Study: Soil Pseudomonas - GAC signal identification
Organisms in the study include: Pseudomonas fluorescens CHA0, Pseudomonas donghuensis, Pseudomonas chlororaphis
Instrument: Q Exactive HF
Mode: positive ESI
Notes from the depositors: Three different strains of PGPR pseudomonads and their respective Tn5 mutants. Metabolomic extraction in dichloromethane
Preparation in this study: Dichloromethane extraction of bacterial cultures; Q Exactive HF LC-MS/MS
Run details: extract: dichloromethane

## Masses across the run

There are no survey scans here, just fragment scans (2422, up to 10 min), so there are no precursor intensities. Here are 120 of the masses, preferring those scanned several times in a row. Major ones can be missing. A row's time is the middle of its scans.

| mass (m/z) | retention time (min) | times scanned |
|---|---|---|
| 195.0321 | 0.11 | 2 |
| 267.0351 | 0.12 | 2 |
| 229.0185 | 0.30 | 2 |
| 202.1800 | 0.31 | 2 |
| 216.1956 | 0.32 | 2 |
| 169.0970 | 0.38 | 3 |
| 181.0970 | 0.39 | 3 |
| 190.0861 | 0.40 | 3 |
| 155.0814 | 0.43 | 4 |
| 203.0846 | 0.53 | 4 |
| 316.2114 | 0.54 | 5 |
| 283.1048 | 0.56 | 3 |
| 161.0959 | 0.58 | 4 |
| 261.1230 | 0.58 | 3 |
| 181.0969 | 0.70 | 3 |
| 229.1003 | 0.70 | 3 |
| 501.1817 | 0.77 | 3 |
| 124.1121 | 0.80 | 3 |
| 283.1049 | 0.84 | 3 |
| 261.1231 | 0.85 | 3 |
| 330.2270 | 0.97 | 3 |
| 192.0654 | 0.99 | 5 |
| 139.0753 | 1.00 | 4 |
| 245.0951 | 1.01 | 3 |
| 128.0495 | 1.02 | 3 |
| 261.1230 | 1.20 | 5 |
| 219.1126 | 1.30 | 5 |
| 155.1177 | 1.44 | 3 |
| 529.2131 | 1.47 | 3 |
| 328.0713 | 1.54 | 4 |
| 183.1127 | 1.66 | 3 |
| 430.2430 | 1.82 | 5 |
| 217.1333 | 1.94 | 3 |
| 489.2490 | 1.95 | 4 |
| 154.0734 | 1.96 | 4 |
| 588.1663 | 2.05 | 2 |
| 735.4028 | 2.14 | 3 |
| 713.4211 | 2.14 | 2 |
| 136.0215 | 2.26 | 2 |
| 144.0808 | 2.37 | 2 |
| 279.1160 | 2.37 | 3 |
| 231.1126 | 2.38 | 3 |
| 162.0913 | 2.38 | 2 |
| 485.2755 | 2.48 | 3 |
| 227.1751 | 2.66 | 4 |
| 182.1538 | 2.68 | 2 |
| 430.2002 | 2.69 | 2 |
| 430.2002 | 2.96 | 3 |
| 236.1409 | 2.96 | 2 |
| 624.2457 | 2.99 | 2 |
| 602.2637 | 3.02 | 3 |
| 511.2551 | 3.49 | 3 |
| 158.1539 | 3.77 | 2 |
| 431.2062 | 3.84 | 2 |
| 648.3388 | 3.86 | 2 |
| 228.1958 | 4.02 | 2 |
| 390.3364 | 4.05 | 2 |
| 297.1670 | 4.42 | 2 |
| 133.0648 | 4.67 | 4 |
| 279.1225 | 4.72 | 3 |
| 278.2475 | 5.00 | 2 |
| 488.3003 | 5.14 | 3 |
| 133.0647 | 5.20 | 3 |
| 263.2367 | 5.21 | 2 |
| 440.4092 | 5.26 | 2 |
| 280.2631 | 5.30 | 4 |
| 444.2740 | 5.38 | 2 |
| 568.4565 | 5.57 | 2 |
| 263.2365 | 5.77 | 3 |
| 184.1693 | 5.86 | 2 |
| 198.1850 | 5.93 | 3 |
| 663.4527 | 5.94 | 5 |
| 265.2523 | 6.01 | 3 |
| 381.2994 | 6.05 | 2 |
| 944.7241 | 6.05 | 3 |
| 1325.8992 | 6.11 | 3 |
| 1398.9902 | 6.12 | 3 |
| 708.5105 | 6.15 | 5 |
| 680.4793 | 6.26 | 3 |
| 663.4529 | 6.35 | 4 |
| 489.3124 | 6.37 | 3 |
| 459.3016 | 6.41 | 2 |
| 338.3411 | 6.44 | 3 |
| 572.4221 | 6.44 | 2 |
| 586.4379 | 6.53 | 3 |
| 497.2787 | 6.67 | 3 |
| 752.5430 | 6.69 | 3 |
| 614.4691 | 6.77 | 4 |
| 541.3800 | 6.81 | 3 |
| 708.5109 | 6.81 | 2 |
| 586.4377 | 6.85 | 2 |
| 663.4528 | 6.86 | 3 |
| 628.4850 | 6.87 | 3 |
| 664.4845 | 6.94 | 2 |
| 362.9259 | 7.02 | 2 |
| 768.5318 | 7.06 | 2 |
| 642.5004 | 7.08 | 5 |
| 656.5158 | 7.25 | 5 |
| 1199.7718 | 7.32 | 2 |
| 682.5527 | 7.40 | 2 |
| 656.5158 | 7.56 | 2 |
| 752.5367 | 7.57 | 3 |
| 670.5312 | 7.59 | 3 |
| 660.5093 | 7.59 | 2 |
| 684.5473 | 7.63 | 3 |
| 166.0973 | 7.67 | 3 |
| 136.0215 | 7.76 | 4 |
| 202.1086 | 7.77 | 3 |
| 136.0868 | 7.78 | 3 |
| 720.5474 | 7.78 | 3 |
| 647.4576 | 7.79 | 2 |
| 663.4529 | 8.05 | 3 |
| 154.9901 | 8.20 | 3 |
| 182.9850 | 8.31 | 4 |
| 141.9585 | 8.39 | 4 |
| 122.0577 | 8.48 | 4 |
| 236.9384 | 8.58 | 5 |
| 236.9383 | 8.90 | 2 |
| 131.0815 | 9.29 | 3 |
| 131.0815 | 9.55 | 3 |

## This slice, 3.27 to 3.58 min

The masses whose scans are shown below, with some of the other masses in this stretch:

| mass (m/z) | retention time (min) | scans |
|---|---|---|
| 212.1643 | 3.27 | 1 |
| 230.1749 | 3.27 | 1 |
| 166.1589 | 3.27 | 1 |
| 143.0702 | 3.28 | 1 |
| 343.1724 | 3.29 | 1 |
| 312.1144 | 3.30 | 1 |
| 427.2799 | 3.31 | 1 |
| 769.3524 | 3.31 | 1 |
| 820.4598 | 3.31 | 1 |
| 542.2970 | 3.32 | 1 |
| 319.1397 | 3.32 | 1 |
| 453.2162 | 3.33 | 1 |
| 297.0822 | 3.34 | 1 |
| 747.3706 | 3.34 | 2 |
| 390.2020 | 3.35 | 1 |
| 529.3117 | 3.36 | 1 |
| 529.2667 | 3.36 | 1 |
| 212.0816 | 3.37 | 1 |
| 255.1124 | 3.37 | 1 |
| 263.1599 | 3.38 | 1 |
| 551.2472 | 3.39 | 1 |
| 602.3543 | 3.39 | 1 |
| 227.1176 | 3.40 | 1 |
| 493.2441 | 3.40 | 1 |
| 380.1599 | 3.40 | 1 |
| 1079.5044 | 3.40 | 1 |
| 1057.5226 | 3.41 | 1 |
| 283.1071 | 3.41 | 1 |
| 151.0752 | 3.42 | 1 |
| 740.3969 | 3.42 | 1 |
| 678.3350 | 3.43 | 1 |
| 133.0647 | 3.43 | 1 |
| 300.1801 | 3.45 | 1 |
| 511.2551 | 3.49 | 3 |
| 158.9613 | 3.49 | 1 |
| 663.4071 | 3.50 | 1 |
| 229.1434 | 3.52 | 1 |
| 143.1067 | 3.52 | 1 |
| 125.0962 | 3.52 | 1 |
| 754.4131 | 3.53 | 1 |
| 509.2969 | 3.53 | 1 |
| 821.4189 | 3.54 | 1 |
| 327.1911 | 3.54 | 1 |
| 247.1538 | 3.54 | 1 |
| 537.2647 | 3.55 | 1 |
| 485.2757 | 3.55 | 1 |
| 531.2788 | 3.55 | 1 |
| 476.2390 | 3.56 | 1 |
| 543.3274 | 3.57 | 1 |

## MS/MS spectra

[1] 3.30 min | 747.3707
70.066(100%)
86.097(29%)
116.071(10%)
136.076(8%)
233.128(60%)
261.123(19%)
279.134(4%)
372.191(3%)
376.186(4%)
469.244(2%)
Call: Composition C39H51N6O9+; not identified further. Estimated probability 0.98. Likely class: Polypeptides.
Fragment ions: 70.066 C4H8N+; 86.097 C5H12N+; 116.071 C5H10NO2+; 136.076 C8H10NO+; 233.128 C13H17N2O2+; 261.123 C14H17N2O3+

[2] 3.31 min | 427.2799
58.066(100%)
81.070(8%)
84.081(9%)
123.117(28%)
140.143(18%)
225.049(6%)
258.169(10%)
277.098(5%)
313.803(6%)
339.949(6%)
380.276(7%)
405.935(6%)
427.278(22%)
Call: C22H39N2O6+; most likely C22H38N2O6 as [M+H]+. No structure assigned. Estimated probability 0.76.
Fragment ions: 58.066 C3H8N+; 81.070 C6H9+; 84.081 C5H10N+; 123.117 C9H15+; 140.143 C9H18N+; 258.169 C13H24NO4+ loss of C9H15NO2; 427.278 C22H39N2O6+ precursor

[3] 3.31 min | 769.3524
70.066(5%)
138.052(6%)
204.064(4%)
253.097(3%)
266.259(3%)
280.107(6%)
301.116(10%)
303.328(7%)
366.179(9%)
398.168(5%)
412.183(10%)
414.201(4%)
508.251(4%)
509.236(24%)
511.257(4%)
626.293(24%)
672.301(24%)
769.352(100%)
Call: C39H50N6NaO9+; most likely C39H50N6O9 as [M+Na]+. No structure assigned. Estimated probability 0.96. Likely class: Polypeptides.
Fragment ions: 70.066 C4H8N+; 138.052 C5H9NNaO2+; 204.064 C9H11NNaO3+; 253.097 C15H13N2O2+; 266.259 C16H32N3+; 280.107 C14H15N3NaO2+; 301.116 C14H18N2NaO4+; 398.168 C16H24N5O7+; 412.183 C17H26N5O7+; 509.236 C22H33N6O8+; 626.293 C30H43N4NaO9+•; 672.301 C34H43N5NaO8+ loss of C5H7NO; 769.352 C39H50N6NaO9+ precursor

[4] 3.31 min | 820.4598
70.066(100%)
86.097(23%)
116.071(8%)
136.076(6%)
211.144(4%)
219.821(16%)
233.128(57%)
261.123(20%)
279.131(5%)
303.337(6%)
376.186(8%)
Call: Small ions: 136.076 C8H10NO+, 116.071 C5H10NO2+, 86.097 C5H12N+, 70.066 C4H8N+. Commonly read as 86.097 (leucine or isoleucine immonium), 70.066 (proline immonium), though other structures fit.

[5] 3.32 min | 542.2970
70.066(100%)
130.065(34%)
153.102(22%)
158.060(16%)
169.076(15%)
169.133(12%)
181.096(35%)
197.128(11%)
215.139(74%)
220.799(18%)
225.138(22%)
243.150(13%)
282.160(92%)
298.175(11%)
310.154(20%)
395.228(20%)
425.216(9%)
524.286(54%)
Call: Small ions: 158.060 C10H8NO+, 153.102 C8H13N2O+, 130.065 C9H8N+, 70.066 C4H8N+. Commonly read as 130.065 (indole methylene), 70.066 (proline immonium), though other structures fit.

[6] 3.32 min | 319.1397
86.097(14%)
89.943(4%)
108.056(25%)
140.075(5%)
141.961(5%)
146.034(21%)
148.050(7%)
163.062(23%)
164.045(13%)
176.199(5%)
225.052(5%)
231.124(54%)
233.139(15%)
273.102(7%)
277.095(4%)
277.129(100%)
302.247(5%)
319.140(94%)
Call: C15H19N4O4+; most likely C15H18N4O4 as [M+H]+. No structure assigned. Estimated probability 0.85.
Fragment ions: 86.097 C5H12N+; 108.056 C5H6N3+; 146.034 C7H4N3O+ loss of C8H15NO3; 148.050 C7H6N3O+ loss of C8H13NO3; 163.062 C7H7N4O+ loss of C8H12O3; 164.045 C7H6N3O2+ loss of C8H13NO2; 231.124 C12H15N4O+ loss of C3H4O3; 233.139 C12H17N4O+ loss of C3H2O3; 277.129 C13H17N4O3+ loss of C2H2O; 319.140 C15H19N4O4+ precursor

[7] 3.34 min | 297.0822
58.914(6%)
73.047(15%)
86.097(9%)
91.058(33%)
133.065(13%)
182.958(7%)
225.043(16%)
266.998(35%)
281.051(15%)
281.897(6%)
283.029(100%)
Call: Likely iron adduct ion: FeC10H25O4S+. Estimated probability 0.68.

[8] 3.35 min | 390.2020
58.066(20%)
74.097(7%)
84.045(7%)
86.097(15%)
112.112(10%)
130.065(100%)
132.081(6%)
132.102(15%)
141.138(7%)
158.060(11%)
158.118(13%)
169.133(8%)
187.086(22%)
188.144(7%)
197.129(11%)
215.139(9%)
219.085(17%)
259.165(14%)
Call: Ion formula probably C20H28N3O5+. Estimated probability 0.79.
Fragment ions: 58.066 C3H8N+; 74.097 C4H12N+; 84.045 C4H6NO+; 86.097 C5H12N+; 112.112 C7H14N+; 130.065 C9H8N+; 132.081 C9H10N+; 132.102 C6H14NO2+; 141.138 C8H17N2+; 158.060 C10H8NO+; 158.118 C8H16NO2+; 169.133 C9H17N2O+; 187.086 C11H11N2O+; 188.144 C13H18N+; 197.129 C10H17N2O2+ loss of C10H11NO3; 215.139 C10H19N2O3+ loss of C10H9NO2; 259.165 C12H23N2O4+ loss of C8H5NO

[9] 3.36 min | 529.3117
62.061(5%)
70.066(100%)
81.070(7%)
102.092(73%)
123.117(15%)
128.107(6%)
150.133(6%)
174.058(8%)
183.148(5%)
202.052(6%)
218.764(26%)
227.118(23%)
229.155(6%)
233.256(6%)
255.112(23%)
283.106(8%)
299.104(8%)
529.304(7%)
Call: Small ions: 128.107 C7H14NO+, 123.117 C9H15+, 102.092 C5H12NO+, 81.070 C6H9+, 70.066 C4H8N+. Commonly read as 70.066 (proline immonium), though other structures fit. Ranked ion formulas (unconfirmed): C26H45N2O9+, score 0.35.

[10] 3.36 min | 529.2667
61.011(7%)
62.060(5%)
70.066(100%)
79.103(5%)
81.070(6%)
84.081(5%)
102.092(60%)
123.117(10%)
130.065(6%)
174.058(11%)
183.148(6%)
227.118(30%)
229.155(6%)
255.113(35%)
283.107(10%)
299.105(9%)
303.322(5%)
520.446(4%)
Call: Ion formula probably C27H37N4O7+. This ion alone may not settle the call. Estimated probability 0.57.
Fragment ions: 62.060 C2H8NO+; 70.066 C4H8N+; 81.070 C6H9+; 84.081 C5H10N+; 102.092 C5H12NO+; 123.117 C9H15+; 130.065 C9H8N+; 227.118 C14H15N2O+; 229.155 C11H21N2O3+; 255.113 C15H15N2O2+

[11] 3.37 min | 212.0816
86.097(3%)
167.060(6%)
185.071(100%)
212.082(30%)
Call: C12H10N3O+; most likely C12H9N3O as [M+H]+. No structure assigned. Estimated probability 0.99.
Fragment ions: 167.060 C11H7N2+ loss of CH3NO; 185.071 C11H9N2O+ loss of HCN; 212.082 C12H10N3O+ precursor
Ranked candidates for C12H9N3O [M+H]+: 0.25 9H-Pyrido[3,4-b]indole-1-carboxamide, NC(=O)c1nccc2c1[nH]c1ccccc12; 0.12 9H-pyrido[3,4-b]indole-3-carboxamide, NC(=O)c1cc2c(cn1)[nH]c1ccccc12; 0.63 not listed

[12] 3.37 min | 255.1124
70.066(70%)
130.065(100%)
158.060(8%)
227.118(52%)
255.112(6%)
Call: Composition C15H15N2O2+; not identified further. Estimated probability 1.00. Likely class: Carboxylic acids and derivatives.
Fragment ions: 70.066 C4H8N+ loss of C11H7NO2; 130.065 C9H8N+ loss of C6H7NO2; 158.060 C10H8NO+ loss of C5H7NO; 227.118 C14H15N2O+ loss of CO; 255.112 C15H15N2O2+ precursor

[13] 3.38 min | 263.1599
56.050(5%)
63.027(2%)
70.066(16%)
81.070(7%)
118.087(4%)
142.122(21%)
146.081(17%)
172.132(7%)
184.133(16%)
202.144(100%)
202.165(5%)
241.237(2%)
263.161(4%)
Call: Ion formula probably C11H23N2O5+. Estimated probability 0.65.
Fragment ions: 56.050 C3H6N+; 70.066 C4H8N+ loss of C7H15NO5; 81.070 C6H9+ loss of C5H14N2O5; 142.122 C8H16NO+ loss of C3H7NO4; 146.081 C6H12NO3+ loss of C5H11NO2; 184.133 C10H18NO2+ loss of CH5NO3; 202.144 C10H20NO3+ loss of CH3NO2; 263.161 C11H23N2O5+ precursor

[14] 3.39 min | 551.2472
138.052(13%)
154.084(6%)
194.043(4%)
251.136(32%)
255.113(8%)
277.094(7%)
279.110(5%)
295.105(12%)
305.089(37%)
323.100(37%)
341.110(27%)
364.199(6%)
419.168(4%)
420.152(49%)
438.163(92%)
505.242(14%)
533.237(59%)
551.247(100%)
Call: C27H36N4NaO7+; most likely C27H36N4O7 as [M+Na]+. No structure assigned. Estimated probability 0.85.
Fragment ions: 138.052 C5H9NNaO2+; 154.084 C6H13NNaO2+; 194.043 C7H9NNaO4+; 255.113 C15H15N2O2+; 277.094 C12H13N4O4+; 279.110 C15H16N2NaO2+; 295.105 C15H16N2NaO3+; 364.199 C20H27N3NaO2+ loss of C7H9NO5; 505.242 C26H34N4NaO5+ loss of CH2O2; 533.237 C27H34N4NaO6+ loss of H2O; 551.247 C27H36N4NaO7+ precursor

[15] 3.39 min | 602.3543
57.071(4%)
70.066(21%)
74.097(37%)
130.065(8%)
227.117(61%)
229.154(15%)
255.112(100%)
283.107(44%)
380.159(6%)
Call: Small ions: 130.065 C9H8N+, 74.097 C4H12N+, 70.066 C4H8N+. Commonly read as 70.066 (proline immonium), though other structures fit.

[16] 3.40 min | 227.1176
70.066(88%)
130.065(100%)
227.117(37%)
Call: Composition C14H15N2O+; not identified further. Estimated probability 0.99. Likely class: Indoles and derivatives.
Fragment ions: 70.066 C4H8N+ loss of C10H7NO; 130.065 C9H8N+ loss of C5H7NO; 227.117 C14H15N2O+ precursor

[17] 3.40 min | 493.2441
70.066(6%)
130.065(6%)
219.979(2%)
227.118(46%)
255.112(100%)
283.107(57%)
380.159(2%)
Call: Comes out with scan 14, and together they fit one molecule, C27H36N4O7, as [M+Na]+ there and [M+H-2H2O]+ here. That would make the ion C27H33N4O5+.
Fragment ions: 70.066 C4H8N+; 130.065 C9H8N+; 227.118 C14H15N2O+; 255.112 C15H15N2O2+; 283.107 C16H15N2O3+

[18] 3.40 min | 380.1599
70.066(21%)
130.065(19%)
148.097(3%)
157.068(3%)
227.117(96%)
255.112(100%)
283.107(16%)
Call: C21H22N3O4+; most likely C21H21N3O4 as [M+H]+. No structure assigned. Estimated probability 0.97.
Fragment ions: 70.066 C4H8N+; 130.065 C9H8N+; 227.117 C14H15N2O+ loss of C7H7NO3; 255.112 C15H15N2O2+ loss of C6H7NO2; 283.107 C16H15N2O3+ loss of C5H7NO

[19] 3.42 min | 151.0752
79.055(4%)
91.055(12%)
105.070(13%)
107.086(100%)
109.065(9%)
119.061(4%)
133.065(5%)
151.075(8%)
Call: C9H11O2+; most likely C9H10O2 as [M+H]+. No structure assigned. Estimated probability 0.99. Likely class: Benzene and substituted derivatives.
Fragment ions: 79.055 C6H7+ loss of C3H4O2; 91.055 C7H7+ loss of C2H4O2; 105.070 C8H9+ loss of CH2O2; 107.086 C8H11+ loss of CO2; 109.065 C7H9O+ loss of C2H2O; 133.065 C9H9O+ loss of H2O; 151.075 C9H11O2+ precursor
Ranked candidates for C9H10O2 [M+H]+: 0.23 3,4-Dimethylbenzoic acid, Cc1ccc(C(=O)O)cc1C; 0.09 Hydrocinnamic acid, O=C(O)CCc1ccccc1; 0.08 3,5-dimethylbenzoic acid, Cc1cc(C)cc(C(=O)O)c1; 0.07 2,3-dimethylbenzoic acid, Cc1cccc(C(=O)O)c1C; 0.05 2,4-dimethylbenzoic acid, Cc1ccc(C(=O)O)c(C)c1; 0.48 not listed

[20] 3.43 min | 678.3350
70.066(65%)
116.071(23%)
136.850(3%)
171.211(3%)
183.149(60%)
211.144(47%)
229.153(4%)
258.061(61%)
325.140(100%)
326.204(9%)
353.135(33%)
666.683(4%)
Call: Small ions: 116.071 C5H10NO2+, 70.066 C4H8N+. Commonly read as 70.066 (proline immonium), though other structures fit.

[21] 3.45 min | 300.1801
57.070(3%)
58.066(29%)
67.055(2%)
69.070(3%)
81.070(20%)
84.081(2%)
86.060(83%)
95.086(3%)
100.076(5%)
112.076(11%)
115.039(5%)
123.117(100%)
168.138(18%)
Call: Composition C15H26NO5+; not identified further. Estimated probability 1.00.
Fragment ions: 58.066 C3H8N+; 81.070 C6H9+; 86.060 C4H8NO+; 100.076 C5H10NO+; 112.076 C6H10NO+ loss of C9H16O4; 115.039 C5H7O3+ loss of C10H19NO2; 123.117 C9H15+ loss of C6H11NO5; 168.138 C10H18NO+ loss of C5H8O4

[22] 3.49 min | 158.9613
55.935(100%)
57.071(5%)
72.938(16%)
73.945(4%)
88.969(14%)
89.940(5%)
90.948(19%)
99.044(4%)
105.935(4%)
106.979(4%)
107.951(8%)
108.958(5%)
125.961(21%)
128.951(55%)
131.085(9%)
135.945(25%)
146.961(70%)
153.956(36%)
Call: Likely salt cluster ion. Estimated probability 0.80.

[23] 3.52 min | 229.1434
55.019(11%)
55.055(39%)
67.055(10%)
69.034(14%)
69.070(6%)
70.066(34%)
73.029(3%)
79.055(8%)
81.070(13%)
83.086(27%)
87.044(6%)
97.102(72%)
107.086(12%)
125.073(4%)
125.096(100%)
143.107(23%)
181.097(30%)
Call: Mass differences fit C5H8O4 to 97.102, C6H10O4 to 83.086. Small ions: 143.107 C8H15O2+, 125.096 C8H13O+, 107.086 C8H11+, 97.102 C7H13+, 87.044 C4H7O2+, 83.086 C6H11+, 81.070 C6H9+, 79.055 C6H7+, 70.066 C4H8N+, 69.070 C5H9+, 69.034 C4H5O+, 67.055 C5H7+. Commonly read as 70.066 (proline immonium), though other structures fit.

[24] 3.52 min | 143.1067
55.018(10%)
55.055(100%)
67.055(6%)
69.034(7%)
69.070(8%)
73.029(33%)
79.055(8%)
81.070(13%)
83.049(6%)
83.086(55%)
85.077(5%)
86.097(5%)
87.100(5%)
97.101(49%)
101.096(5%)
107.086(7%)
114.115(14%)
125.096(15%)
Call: C8H15O2+; most likely C8H14O2 as [M+H]+. No structure assigned. Estimated probability 0.76.
Fragment ions: 55.018 C3H3O+ loss of C5H12O; 55.055 C4H7+ loss of C4H8O2; 67.055 C5H7+ loss of C3H8O2; 69.034 C4H5O+ loss of C4H10O; 69.070 C5H9+ loss of C3H6O2; 73.029 C3H5O2+ loss of C5H10; 79.055 C6H7+; 81.070 C6H9+ loss of C2H6O2; 83.049 C5H7O+ loss of C3H8O; 83.086 C6H11+ loss of C2H4O2; 97.101 C7H13+ loss of CH2O2; 101.096 C6H13O+ loss of C2H2O; 107.086 C8H11+ loss of 2 H2O; 125.096 C8H13O+ loss of H2O

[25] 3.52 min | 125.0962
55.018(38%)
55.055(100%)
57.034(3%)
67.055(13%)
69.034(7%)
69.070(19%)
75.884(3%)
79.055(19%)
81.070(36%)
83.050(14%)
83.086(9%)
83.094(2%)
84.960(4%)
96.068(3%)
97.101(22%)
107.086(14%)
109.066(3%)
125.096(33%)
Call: Appears at about the same time as scan 24, and the two masses fit one molecule, C8H14O2, as [M+H]+ there and [M+H-H2O]+ here. So this ion is probably C8H13O+.
Fragment ions: 55.018 C3H3O+ loss of C5H10; 55.055 C4H7+ loss of C4H6O; 67.055 C5H7+ loss of C3H6O; 69.034 C4H5O+ loss of C4H8; 69.070 C5H9+ loss of C3H4O; 79.055 C6H7+ loss of C2H6O; 81.070 C6H9+ loss of C2H4O; 83.050 C5H7O+ loss of C3H6; 83.086 C6H11+ loss of C2H2O; 97.101 C7H13+ loss of CO; 107.086 C8H11+ loss of H2O; 125.096 C8H13O+ precursor

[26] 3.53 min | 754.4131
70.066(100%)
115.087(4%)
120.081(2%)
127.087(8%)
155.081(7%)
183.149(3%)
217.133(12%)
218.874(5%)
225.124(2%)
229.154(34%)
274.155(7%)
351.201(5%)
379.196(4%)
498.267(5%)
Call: Small ions: 155.081 C7H11N2O2+, 127.087 C6H11N2O+, 70.066 C4H8N+. Commonly read as 70.066 (proline immonium), though other structures fit.

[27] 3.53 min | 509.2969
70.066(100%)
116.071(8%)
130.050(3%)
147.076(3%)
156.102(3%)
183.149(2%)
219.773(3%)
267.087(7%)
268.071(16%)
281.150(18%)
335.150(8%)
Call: C25H41N4O7+; most likely C25H40N4O7 as [M+H]+. No structure assigned. This ion alone may not settle the call. Estimated probability 0.90.
Fragment ions: 70.066 C4H8N+; 116.071 C5H10NO2+; 281.150 C14H21N2O4+; 335.150 C18H23O6+ loss of C7H18N4O

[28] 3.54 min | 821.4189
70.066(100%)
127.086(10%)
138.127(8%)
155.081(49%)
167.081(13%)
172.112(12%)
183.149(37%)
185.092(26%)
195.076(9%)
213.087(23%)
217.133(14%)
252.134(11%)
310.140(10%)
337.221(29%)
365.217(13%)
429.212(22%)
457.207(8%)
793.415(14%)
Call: C41H57N8O10+; most likely C41H56N8O10 as [M+H]+. No structure assigned. Estimated probability 0.88.
Fragment ions: 70.066 C4H8N+; 127.086 C6H11N2O+; 138.127 C9H16N+; 155.081 C7H11N2O2+; 167.081 C6H9N5O+•; 172.112 C12H14N+; 183.149 C10H19N2O+; 185.092 C8H13N2O3+; 195.076 C9H11N2O3+; 213.087 C9H13N2O4+; 217.133 C11H15N5+•; 252.134 C12H18N3O3+; 310.140 C14H20N3O5+; 365.217 C17H33O8+; 429.212 C21H33O9+

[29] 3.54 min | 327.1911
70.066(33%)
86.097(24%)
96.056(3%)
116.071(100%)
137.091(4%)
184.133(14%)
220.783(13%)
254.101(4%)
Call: C16H27N2O5+; most likely C16H26N2O5 as [M+H]+. No structure assigned. Estimated probability 0.99. Likely class: Carboxylic acids and derivatives.
Fragment ions: 70.066 C4H8N+; 86.097 C5H12N+; 116.071 C5H10NO2+; 184.133 C10H18NO2+ loss of C6H9NO3

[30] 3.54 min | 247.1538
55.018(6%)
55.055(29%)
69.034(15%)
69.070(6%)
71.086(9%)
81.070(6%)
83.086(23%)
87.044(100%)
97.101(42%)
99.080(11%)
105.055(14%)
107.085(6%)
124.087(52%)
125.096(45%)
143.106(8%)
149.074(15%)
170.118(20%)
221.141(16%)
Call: C12H23O5+; most likely C12H22O5 as [M+H]+. No structure assigned. Estimated probability 0.96.
Fragment ions: 55.018 C3H3O+ loss of C9H20O4; 55.055 C4H7+ loss of C8H16O5; 69.034 C4H5O+ loss of C8H18O4; 69.070 C5H9+ loss of C7H14O5; 71.086 C5H11+ loss of C7H12O5; 81.070 C6H9+ loss of C6H14O5; 83.086 C6H11+ loss of C6H12O5; 87.044 C4H7O2+ loss of C8H16O3; 97.101 C7H13+ loss of C5H10O5; 99.080 C6H11O+ loss of C6H12O4; 105.055 C4H9O3+ loss of C8H14O2; 107.085 C8H11+; 125.096 C8H13O+ loss of C4H10O4; 143.106 C8H15O2+ loss of C4H8O3
Ranked candidates for C12H22O5 [M+H]+: 0.24 3-(3-hydroxyoctanoyloxy)butanoic acid, CCCCCC(O)CC(=O)OC(C)CC(=O)O; 0.23 3-(3-hydroxybutanoyloxy)octanoic acid, CCCCCC(CC(=O)O)OC(=O)CC(C)O; 0.05 3-hydroxybutanoyl 3-hydroxyoctanoate, CCCCCC(O)CC(=O)OC(=O)CC(C)O; 0.04 CCCCCC(O)CC(=O)OCCCC(=O)O (in silico); 0.44 not listed

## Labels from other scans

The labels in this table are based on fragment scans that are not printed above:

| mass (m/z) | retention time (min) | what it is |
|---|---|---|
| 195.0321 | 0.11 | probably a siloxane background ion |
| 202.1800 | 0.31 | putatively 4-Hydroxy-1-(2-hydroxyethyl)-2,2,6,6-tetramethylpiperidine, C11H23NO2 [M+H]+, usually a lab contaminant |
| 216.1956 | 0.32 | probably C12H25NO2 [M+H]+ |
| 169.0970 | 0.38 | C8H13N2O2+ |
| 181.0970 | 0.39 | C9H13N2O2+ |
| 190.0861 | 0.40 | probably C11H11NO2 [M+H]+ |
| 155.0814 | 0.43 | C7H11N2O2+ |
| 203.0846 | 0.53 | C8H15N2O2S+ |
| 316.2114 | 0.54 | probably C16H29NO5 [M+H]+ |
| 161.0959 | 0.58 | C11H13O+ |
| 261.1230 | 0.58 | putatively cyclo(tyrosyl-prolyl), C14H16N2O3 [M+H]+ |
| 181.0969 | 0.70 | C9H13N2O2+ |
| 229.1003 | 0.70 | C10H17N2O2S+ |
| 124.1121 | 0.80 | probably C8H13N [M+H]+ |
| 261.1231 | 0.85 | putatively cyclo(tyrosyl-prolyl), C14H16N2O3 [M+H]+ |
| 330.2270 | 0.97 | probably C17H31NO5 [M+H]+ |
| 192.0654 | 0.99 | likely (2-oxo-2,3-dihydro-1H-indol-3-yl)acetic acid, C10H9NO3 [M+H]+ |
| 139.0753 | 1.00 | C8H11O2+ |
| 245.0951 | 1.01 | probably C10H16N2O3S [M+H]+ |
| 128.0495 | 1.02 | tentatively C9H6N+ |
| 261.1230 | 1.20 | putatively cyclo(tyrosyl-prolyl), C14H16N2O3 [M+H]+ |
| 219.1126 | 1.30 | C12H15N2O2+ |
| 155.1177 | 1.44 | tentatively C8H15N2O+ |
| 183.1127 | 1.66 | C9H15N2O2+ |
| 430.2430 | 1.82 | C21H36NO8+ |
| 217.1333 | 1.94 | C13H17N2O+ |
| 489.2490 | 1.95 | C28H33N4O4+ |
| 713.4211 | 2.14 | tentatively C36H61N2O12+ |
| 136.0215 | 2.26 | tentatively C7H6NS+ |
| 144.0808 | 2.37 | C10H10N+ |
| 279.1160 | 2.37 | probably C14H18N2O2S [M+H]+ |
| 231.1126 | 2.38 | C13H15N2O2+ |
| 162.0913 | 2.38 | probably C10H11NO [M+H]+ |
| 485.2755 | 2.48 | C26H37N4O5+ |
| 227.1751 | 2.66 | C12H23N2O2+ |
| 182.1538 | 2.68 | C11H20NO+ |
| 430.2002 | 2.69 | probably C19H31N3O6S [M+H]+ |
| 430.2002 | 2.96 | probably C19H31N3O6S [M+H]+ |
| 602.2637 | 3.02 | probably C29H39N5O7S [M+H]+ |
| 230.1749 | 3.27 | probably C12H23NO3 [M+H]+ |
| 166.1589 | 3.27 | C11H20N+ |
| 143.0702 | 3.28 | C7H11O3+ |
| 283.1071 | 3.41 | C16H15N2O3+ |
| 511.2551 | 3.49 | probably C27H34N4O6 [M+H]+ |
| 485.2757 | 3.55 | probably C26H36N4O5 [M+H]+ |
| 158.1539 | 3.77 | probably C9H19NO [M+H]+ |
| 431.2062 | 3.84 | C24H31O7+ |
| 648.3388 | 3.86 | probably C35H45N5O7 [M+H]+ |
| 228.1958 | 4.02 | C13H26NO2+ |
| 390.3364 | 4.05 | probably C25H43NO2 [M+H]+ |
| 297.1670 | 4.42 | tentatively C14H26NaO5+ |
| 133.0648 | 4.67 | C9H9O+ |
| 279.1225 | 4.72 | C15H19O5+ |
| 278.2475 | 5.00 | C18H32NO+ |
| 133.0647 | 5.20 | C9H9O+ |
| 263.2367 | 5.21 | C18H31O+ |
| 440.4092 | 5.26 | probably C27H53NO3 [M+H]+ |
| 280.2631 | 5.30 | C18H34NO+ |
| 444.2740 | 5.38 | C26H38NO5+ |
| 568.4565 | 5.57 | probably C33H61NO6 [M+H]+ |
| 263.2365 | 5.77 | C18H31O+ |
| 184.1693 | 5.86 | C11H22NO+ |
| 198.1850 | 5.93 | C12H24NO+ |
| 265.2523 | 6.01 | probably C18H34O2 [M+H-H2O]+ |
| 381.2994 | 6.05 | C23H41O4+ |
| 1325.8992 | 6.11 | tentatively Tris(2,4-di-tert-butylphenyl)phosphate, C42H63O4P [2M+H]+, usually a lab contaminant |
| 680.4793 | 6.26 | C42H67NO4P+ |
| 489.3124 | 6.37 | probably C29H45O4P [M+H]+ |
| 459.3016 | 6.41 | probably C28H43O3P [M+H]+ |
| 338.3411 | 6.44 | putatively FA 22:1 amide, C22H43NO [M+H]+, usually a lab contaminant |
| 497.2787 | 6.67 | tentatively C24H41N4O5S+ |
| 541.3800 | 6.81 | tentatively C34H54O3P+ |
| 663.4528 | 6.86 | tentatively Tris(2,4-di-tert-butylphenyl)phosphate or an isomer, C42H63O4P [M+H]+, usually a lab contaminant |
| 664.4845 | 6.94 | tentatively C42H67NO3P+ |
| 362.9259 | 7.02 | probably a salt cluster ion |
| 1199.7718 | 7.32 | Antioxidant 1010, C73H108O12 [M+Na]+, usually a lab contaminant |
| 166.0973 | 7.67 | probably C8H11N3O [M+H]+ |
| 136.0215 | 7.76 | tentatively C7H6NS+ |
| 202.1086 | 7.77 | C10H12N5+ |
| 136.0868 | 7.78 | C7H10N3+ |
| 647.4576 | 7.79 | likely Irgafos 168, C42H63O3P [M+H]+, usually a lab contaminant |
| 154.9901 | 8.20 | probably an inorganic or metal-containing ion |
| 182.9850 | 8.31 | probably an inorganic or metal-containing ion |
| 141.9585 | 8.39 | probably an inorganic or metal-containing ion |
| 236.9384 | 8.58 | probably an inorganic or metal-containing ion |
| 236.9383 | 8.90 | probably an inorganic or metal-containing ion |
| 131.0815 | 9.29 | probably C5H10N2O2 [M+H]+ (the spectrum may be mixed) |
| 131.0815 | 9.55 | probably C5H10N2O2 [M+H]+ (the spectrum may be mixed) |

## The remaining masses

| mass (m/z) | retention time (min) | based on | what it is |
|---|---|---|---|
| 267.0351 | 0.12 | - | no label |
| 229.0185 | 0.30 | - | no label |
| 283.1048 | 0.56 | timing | probably [M+Na]+ of the molecule that gives 261.1230 (putatively cyclo(tyrosyl-prolyl)) |
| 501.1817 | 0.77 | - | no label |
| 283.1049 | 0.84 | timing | probably [M+Na]+ of the molecule that gives 261.1231 (putatively cyclo(tyrosyl-prolyl)) |
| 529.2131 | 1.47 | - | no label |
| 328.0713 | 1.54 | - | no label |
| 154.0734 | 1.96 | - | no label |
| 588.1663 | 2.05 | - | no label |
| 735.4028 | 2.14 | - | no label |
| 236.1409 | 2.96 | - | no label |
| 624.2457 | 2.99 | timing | probably [M+Na]+ of the molecule that gives 602.2637 (C29H39N5O7S) |
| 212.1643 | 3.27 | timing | probably [M+H-H2O]+ of the molecule that gives 230.1749 (C12H23NO3) |
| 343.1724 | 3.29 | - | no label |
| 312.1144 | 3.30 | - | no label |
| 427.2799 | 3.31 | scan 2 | probably C22H38N2O6 [M+H]+ |
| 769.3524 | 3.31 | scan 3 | probably C39H50N6O9 [M+Na]+ |
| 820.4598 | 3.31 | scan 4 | no label |
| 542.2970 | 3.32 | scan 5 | no label |
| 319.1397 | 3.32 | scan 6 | probably C15H18N4O4 [M+H]+ |
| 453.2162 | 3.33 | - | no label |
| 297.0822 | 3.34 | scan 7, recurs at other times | probably an iron adduct ion (perhaps background, or a peak's tail) |
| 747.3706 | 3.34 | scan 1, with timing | probably [M+H]+ of the molecule that gives 769.3524 (C39H50N6O9) |
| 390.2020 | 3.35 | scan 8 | tentatively C20H28N3O5+ |
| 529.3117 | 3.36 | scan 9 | no label |
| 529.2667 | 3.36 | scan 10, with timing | probably [M+H]+ of the molecule that gives 551.2472 (C27H36N4O7) |
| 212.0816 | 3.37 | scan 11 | probably C12H9N3O [M+H]+ |
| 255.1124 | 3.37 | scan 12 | C15H15N2O2+ |
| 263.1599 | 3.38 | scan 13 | tentatively C11H23N2O5+ |
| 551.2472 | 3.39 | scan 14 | probably C27H36N4O7 [M+Na]+ |
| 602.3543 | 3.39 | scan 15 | no label |
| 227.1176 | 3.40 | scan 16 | C14H15N2O+ |
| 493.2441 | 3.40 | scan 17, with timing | probably [M+H-2H2O]+ of the molecule that gives 551.2472 (C27H36N4O7) |
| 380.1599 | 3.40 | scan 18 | probably C21H21N3O4 [M+H]+ |
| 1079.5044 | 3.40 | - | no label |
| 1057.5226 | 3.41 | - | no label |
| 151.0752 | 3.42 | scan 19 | probably C9H10O2 [M+H]+ |
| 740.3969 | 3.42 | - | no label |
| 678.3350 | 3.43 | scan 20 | no label |
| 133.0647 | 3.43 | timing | probably [M+H-H2O]+ of the molecule that gives 151.0752 (C9H10O2) |
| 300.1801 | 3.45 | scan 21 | C15H26NO5+ |
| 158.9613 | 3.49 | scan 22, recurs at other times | probably a salt cluster ion (perhaps background, or a peak's tail) |
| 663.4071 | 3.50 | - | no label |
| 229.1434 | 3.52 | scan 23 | no label |
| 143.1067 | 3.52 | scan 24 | probably C8H14O2 [M+H]+ |
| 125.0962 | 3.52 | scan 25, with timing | probably [M+H-H2O]+ of the molecule that gives 143.1067 (C8H14O2) |
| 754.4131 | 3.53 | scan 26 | no label |
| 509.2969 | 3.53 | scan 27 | probably C25H40N4O7 [M+H]+ |
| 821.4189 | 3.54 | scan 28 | probably C41H56N8O10 [M+H]+ |
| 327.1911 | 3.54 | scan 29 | probably C16H26N2O5 [M+H]+ |
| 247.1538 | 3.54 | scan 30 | probably C12H22O5 [M+H]+ |
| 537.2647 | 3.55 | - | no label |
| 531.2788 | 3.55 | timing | probably [M+Na]+ of the molecule that gives 509.2969 (C25H40N4O7) |
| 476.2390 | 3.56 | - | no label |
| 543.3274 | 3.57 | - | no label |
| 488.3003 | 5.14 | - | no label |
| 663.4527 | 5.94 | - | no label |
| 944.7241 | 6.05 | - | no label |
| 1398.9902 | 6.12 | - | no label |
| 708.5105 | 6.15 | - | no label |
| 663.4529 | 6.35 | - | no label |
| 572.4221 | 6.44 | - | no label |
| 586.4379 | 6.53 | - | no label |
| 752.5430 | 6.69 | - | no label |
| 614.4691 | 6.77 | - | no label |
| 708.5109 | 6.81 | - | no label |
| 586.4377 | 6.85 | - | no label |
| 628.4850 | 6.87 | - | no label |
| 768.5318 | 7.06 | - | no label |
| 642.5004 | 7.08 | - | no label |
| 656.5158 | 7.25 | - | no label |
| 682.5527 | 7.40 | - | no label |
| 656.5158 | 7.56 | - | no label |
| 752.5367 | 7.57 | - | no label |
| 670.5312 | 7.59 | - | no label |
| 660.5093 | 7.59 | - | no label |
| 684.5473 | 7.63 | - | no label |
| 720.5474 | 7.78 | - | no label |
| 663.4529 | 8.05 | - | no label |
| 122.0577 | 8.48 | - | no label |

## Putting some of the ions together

- At 0.58 min, 2 masses probably come from one molecule, putatively cyclo(tyrosyl-prolyl) (C14H16N2O3): 261.1230 [M+H]+ and 283.1048 [M+Na]+.
- At 0.85 min, 2 masses probably come from one molecule, putatively cyclo(tyrosyl-prolyl) (C14H16N2O3): 261.1231 [M+H]+ and 283.1049 [M+Na]+.
- At 3.02 min, 2 masses probably come from one molecule, C29H39N5O7S: 602.2637 [M+H]+ and 624.2457 [M+Na]+.
- At 3.27 min, 2 masses probably come from one molecule, C12H23NO3: 230.1749 [M+H]+ and 212.1643 [M+H-H2O]+.
- At 3.31 min, 2 masses probably come from one molecule, C39H50N6O9: 769.3524 [M+Na]+ and 747.3706 [M+H]+.
- At 3.39 min, 3 masses probably come from one molecule, C27H36N4O7: 551.2472 [M+Na]+, 529.2667 [M+H]+ and 493.2441 [M+H-2H2O]+.
- At 3.42 min, 2 masses probably come from one molecule, C9H10O2: 151.0752 [M+H]+ and 133.0647 [M+H-H2O]+.
- At 3.52 min, 2 masses probably come from one molecule, C8H14O2: 143.1067 [M+H]+ and 125.0962 [M+H-H2O]+.
- At 3.53 min, 2 masses probably come from one molecule, C25H40N4O7: 509.2969 [M+H]+ and 531.2788 [M+Na]+.